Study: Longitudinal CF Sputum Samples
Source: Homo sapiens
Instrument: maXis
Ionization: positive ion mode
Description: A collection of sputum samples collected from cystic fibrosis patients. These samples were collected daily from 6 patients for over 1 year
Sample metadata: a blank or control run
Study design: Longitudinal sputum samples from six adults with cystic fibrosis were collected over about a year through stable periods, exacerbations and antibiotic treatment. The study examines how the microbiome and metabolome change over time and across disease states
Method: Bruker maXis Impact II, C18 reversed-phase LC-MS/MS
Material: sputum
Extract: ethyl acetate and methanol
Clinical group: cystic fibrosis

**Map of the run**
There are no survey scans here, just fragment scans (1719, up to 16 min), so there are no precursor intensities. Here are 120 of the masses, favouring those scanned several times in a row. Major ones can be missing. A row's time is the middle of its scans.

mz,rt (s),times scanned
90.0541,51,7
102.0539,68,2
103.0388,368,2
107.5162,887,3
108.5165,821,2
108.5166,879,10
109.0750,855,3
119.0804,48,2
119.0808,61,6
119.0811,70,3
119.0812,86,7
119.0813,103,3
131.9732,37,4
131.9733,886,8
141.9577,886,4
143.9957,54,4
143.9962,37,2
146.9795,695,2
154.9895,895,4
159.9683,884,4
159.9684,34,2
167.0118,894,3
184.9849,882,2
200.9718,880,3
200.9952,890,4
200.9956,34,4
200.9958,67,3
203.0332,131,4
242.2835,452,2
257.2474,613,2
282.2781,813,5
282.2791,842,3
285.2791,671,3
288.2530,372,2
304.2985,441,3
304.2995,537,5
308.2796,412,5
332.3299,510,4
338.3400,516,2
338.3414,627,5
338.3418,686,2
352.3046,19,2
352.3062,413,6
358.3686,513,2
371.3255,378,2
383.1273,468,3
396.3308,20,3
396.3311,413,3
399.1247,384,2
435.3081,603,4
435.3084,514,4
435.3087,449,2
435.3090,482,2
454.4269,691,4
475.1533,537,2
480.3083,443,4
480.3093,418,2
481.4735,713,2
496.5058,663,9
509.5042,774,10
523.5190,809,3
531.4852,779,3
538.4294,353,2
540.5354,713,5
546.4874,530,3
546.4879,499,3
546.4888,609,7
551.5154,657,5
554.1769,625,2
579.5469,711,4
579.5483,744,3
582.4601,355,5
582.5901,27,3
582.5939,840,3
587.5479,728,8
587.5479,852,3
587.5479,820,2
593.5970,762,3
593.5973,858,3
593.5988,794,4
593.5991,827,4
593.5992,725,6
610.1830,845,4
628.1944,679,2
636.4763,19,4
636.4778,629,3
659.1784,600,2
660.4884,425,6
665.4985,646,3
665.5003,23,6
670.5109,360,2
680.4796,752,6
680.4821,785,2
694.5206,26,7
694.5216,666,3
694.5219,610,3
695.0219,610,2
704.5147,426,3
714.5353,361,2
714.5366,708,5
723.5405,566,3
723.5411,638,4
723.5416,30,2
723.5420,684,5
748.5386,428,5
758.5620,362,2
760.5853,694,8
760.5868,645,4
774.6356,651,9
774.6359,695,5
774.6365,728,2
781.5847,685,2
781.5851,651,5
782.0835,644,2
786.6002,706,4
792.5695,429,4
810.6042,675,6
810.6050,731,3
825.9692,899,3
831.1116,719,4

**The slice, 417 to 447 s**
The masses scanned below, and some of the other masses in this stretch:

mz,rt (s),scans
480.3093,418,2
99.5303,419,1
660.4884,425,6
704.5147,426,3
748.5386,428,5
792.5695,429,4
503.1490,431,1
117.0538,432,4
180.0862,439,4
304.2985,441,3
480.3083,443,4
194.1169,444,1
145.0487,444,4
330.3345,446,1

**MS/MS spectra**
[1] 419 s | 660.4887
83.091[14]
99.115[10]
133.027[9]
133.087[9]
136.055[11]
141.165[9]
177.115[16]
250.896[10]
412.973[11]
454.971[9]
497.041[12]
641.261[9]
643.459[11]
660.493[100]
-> Ion formula probably C32H70NO12+.

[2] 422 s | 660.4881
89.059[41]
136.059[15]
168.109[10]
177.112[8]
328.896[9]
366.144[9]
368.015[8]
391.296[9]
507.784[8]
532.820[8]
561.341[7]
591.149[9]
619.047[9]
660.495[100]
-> By mass alone: 89.059 C4H9O2+.

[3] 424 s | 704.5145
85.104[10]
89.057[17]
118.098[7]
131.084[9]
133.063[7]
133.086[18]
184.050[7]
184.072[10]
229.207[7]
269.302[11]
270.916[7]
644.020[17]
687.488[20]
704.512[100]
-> Losses from the precursor: NH3 to 687.488. By mass alone: 118.098 C4H12N3O+.

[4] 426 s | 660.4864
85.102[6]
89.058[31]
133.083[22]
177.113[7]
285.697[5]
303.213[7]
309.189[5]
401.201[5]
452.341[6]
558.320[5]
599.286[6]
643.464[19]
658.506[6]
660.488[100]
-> Ion formula probably C32H70NO12+.

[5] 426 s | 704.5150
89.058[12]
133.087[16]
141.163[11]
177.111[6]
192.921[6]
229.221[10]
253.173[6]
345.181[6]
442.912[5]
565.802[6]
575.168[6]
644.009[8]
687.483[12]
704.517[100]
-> Ion formula probably C34H74NO13+.

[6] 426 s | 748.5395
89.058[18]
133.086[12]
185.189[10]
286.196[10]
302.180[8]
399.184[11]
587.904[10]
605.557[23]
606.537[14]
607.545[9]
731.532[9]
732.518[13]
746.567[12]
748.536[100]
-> Unknown.

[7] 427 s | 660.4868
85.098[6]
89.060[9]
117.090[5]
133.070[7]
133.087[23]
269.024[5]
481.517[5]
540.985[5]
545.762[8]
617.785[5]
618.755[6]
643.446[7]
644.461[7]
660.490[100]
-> Ion formula probably C32H70NO12+.

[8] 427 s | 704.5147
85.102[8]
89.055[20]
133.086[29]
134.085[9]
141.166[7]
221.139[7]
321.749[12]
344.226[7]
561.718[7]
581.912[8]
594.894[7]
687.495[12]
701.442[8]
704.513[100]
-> Ion formula probably C34H74NO13+.

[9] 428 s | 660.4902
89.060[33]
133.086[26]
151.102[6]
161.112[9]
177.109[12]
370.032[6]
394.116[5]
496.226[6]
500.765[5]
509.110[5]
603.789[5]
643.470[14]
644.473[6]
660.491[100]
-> Ion formula probably C32H70NO12+. The call may need more than this one scan.

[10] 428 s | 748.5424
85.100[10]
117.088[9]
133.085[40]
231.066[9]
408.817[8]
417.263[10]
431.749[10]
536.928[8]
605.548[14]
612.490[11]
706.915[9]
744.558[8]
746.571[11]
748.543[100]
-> Ion formula probably C36H78NO14+. The call may need more than this one scan.

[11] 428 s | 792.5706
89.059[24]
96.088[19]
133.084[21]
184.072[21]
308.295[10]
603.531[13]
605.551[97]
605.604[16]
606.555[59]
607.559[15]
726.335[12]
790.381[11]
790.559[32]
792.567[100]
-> [M+H]+ of PS 36:0, C42H82NO10P.
Peaks:
  792.567 C42H83NO10P+ (precursor)
  606.555 C35H77NO4P+
  605.551 C39H73O4+
  603.531 C39H71O4+
  308.295 C20H38NO+
  184.072 C5H15NO4P+

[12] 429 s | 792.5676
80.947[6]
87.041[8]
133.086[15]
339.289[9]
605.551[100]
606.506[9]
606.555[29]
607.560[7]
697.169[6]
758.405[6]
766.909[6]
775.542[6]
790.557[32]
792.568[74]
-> Ion formula probably C42H83NO10P+. A better scan would help confirm this.
Peaks:
  792.568 C42H83NO10P+ (precursor)
  775.542 C42H80O10P+ (loss of NH3)
  606.506 C37H68NO5+
  605.551 C39H73O4+
  339.289 C21H39O3+

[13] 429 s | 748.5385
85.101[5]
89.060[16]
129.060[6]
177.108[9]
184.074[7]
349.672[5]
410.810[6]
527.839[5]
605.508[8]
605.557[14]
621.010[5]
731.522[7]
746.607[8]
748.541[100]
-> By mass alone: 89.060 C4H9O2+, 85.101 C6H13+.

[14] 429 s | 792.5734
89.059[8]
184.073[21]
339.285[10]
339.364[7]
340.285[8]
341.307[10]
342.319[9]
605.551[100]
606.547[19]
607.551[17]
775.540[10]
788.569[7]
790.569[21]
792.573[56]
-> Ion formula probably C42H83NO10P+. Likely class: Glycerophospholipids.
Peaks:
  775.540 C42H80O10P+ (loss of NH3)
  606.547 C38H72NO4+
  605.551 C39H73O4+
  340.285 C20H38NO3+
  339.364 C23H47O+
  184.073 C5H15NO4P+

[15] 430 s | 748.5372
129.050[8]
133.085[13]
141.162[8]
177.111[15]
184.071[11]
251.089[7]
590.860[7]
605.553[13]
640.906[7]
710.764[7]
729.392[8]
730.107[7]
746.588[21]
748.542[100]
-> By mass alone: 141.162 C10H21+.

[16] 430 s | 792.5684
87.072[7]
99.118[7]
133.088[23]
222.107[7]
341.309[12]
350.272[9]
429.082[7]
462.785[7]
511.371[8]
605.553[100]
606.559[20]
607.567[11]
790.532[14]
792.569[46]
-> Probably PS 36:0, C42H82NO10P, as [M+H]+.
Peaks:
  792.569 C42H83NO10P+ (precursor)
  607.567 C39H75O4+
  605.553 C39H73O4+
  511.371 C26H56O7P+
  99.118 C7H15+

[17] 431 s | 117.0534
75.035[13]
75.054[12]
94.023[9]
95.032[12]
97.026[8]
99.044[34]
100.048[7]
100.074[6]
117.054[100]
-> Composition C5H9O3+; not identified further. A better scan would help confirm this.

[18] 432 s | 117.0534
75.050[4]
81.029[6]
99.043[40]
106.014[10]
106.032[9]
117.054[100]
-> Likely formula C5H8O3 ([M+H]+, ion C5H9O3+). A better scan would help confirm this.
Peaks:
  117.054 C5H9O3+ (precursor)
  99.043 C5H7O2+ (loss of H2O)
Possible structures for C5H8O3 [M+H]+ (probability):
  0.26 Levulinic acid, CC(=O)CCC(=O)O
  0.05 3-Oxopentanoic acid, CCC(=O)CC(=O)O
  0.69 none of these

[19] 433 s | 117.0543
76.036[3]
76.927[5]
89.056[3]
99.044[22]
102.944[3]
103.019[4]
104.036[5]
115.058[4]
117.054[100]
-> Likely formula C5H8O3 ([M+H]+, ion C5H9O3+).

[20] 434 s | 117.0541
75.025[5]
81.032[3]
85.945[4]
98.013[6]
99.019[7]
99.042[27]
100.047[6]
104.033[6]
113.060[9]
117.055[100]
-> Likely formula C5H8O3 ([M+H]+, ion C5H9O3+).

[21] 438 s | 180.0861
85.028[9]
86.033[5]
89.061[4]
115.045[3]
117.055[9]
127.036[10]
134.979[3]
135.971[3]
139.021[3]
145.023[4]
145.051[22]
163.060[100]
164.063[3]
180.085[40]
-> Composition C6H14NO5+; not identified further. This ion alone may not settle the call.
Peaks:
  180.085 C6H14NO5+ (precursor)
  163.060 C6H11O5+ (loss of NH3)
  117.055 C5H9O3+ (loss of CH5NO2)
  89.061 C4H9O2+ (loss of C2H5NO3)
  85.028 C4H5O2+

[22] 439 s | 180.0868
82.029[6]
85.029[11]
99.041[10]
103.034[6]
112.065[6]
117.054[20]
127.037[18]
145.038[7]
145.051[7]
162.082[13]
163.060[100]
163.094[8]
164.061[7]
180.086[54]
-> Composition C6H14NO5+; not identified further. This ion alone may not settle the call.
Peaks:
  180.086 C6H14NO5+ (precursor)
  163.060 C6H11O5+ (loss of NH3)
  117.054 C5H9O3+ (loss of CH5NO2)
  85.029 C4H5O2+

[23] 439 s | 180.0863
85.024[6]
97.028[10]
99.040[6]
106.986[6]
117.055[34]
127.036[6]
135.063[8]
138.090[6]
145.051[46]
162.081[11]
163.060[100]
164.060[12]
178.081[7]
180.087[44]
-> Composition C6H14NO5+; not identified further. This ion alone may not settle the call.
Peaks:
  163.060 C6H11O5+ (loss of NH3)
  117.055 C5H9O3+ (loss of CH5NO2)
  97.028 C5H5O2+

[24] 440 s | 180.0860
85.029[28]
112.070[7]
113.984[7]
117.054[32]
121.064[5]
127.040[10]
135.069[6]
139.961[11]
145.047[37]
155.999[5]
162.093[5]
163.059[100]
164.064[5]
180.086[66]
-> Composition C6H14NO5+; not identified further. This ion alone may not settle the call.
Peaks:
  180.086 C6H14NO5+ (precursor)
  163.059 C6H11O5+ (loss of NH3)
  127.040 C6H7O3+ (loss of 2 H2O + NH3)
  117.054 C5H9O3+ (loss of CH5NO2)
  85.029 C4H5O2+

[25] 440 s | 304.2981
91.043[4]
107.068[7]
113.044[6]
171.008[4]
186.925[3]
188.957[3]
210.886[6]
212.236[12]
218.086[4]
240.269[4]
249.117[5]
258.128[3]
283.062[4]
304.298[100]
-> Ion formula probably C21H38N+. A better scan would help confirm this.

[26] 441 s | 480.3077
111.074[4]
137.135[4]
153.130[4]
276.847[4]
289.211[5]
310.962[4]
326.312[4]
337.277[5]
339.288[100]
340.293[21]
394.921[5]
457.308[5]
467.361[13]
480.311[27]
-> lysophosphatidylethanolamine; LPE 18:1; C23H46NO7P; [M+H]+.
Peaks:
  480.311 C23H47NO7P+ (precursor)
  339.288 C21H39O3+

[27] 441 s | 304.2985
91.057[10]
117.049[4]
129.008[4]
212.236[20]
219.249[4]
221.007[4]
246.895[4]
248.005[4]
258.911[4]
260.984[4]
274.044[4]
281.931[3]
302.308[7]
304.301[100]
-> Composition C21H38N+; not identified further.

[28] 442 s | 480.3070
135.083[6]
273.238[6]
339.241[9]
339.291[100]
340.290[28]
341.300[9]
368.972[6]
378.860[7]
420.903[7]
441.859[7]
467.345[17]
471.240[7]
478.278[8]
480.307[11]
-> Level 3: LPE 18:1 | C23H46NO7P | [M+H]+.
Peaks:
  480.307 C23H47NO7P+ (precursor)
  339.291 C21H39O3+

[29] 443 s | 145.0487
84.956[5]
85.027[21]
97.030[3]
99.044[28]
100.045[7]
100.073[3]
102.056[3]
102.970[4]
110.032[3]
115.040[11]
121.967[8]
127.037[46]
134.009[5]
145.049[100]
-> Losses from the precursor: H2O to 127.037, CH2O2 to 99.044, C2H4O2 to 85.027. Ranked ion formulas (unconfirmed): C6H9O4+, score 0.94. If right, neutral C6H8O4, [M+H]+. If C6H9O4+: fragment formulas: 127.037 C6H7O3+, 99.044 C5H7O2+, 85.027 C4H5O2+.

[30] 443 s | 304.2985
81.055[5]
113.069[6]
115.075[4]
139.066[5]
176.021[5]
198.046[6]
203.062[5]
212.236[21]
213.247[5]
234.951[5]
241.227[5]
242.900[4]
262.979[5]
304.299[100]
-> Ion formula probably C21H38N+.

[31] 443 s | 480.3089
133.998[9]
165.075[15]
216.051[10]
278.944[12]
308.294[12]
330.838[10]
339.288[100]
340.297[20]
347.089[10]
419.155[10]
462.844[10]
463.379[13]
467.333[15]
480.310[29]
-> Lipid: LPE 18:1 (C23H46NO7P, [M+H]+).
Peaks:
  480.310 C23H47NO7P+ (precursor)
  339.288 C21H39O3+
  308.294 C20H38NO+

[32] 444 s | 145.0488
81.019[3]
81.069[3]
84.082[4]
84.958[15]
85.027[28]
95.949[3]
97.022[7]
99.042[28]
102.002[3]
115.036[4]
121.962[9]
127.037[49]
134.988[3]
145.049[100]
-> Ion formula probably C6H9O4+. This ion alone may not settle the call.
Peaks:
  145.049 C6H9O4+ (precursor)
  127.037 C6H7O3+ (loss of H2O)
  99.042 C5H7O2+ (loss of CH2O2)
  85.027 C4H5O2+ (loss of C2H4O2)

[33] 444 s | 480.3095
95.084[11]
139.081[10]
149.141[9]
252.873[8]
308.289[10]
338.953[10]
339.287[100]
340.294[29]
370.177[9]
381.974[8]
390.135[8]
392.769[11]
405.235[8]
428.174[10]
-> LPE 18:1, C23H46NO7P, [M+H]+; lysophosphatidylethanolamine by its class-specific fragments.
Peaks:
  339.287 C21H39O3+
  95.084 C7H11+

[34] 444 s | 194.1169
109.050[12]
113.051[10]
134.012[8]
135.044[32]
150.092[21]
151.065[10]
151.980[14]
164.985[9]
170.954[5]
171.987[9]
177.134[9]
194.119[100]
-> Ion formula probably C11H16NO2+.

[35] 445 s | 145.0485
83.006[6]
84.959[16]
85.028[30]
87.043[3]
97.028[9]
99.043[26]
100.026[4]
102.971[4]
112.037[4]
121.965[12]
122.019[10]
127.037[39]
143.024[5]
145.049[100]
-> Losses from the precursor: H2O to 127.037, CH2O2 to 99.043, C2H4O2 to 85.028. Ranked ion formulas (unconfirmed): C6H9O4+, score 0.95. If right, neutral C6H8O4, [M+H]+. If C6H9O4+: fragments: 127.037 C6H7O3+, 99.043 C5H7O2+, 97.028 C5H5O2+, 87.043 C4H7O2+, 85.028 C4H5O2+.

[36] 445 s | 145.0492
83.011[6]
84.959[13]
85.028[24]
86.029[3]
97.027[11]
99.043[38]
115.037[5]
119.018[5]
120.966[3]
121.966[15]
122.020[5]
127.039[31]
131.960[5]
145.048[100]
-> Ion formula probably C6H9O4+. This ion alone may not settle the call.
Peaks:
  145.048 C6H9O4+ (precursor)
  127.039 C6H7O3+ (loss of H2O)
  115.037 C5H7O3+ (loss of CH2O)
  99.043 C5H7O2+ (loss of CH2O2)
  97.027 C5H5O2+ (loss of CH4O2)
  85.028 C4H5O2+ (loss of C2H4O2)
  83.011 C4H3O2+ (loss of C2H6O2)

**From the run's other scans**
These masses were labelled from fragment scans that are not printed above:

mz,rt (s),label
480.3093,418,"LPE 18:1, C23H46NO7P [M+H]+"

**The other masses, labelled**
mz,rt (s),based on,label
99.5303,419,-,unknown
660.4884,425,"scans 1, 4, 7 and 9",tentatively C32H70NO12+
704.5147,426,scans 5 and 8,tentatively C34H74NO13+
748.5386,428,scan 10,tentatively C36H78NO14+
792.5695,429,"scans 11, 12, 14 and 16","PS 36:0, C42H82NO10P [M+H]+"
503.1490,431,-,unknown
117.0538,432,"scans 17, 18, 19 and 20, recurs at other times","probably C5H8O3 [M+H]+ (perhaps background, or a peak's tail)"
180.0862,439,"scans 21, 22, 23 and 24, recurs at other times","probably C6H14NO5+ (perhaps background, or a peak's tail)"
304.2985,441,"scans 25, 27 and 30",tentatively C21H38N+
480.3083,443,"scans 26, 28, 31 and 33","LPE 18:1, C23H46NO7P [M+H]+"
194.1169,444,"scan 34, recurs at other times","tentatively C11H16NO2+ (perhaps background, or a peak's tail)"
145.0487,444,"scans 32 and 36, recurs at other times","tentatively C6H9O4+ (perhaps background, or a peak's tail)"
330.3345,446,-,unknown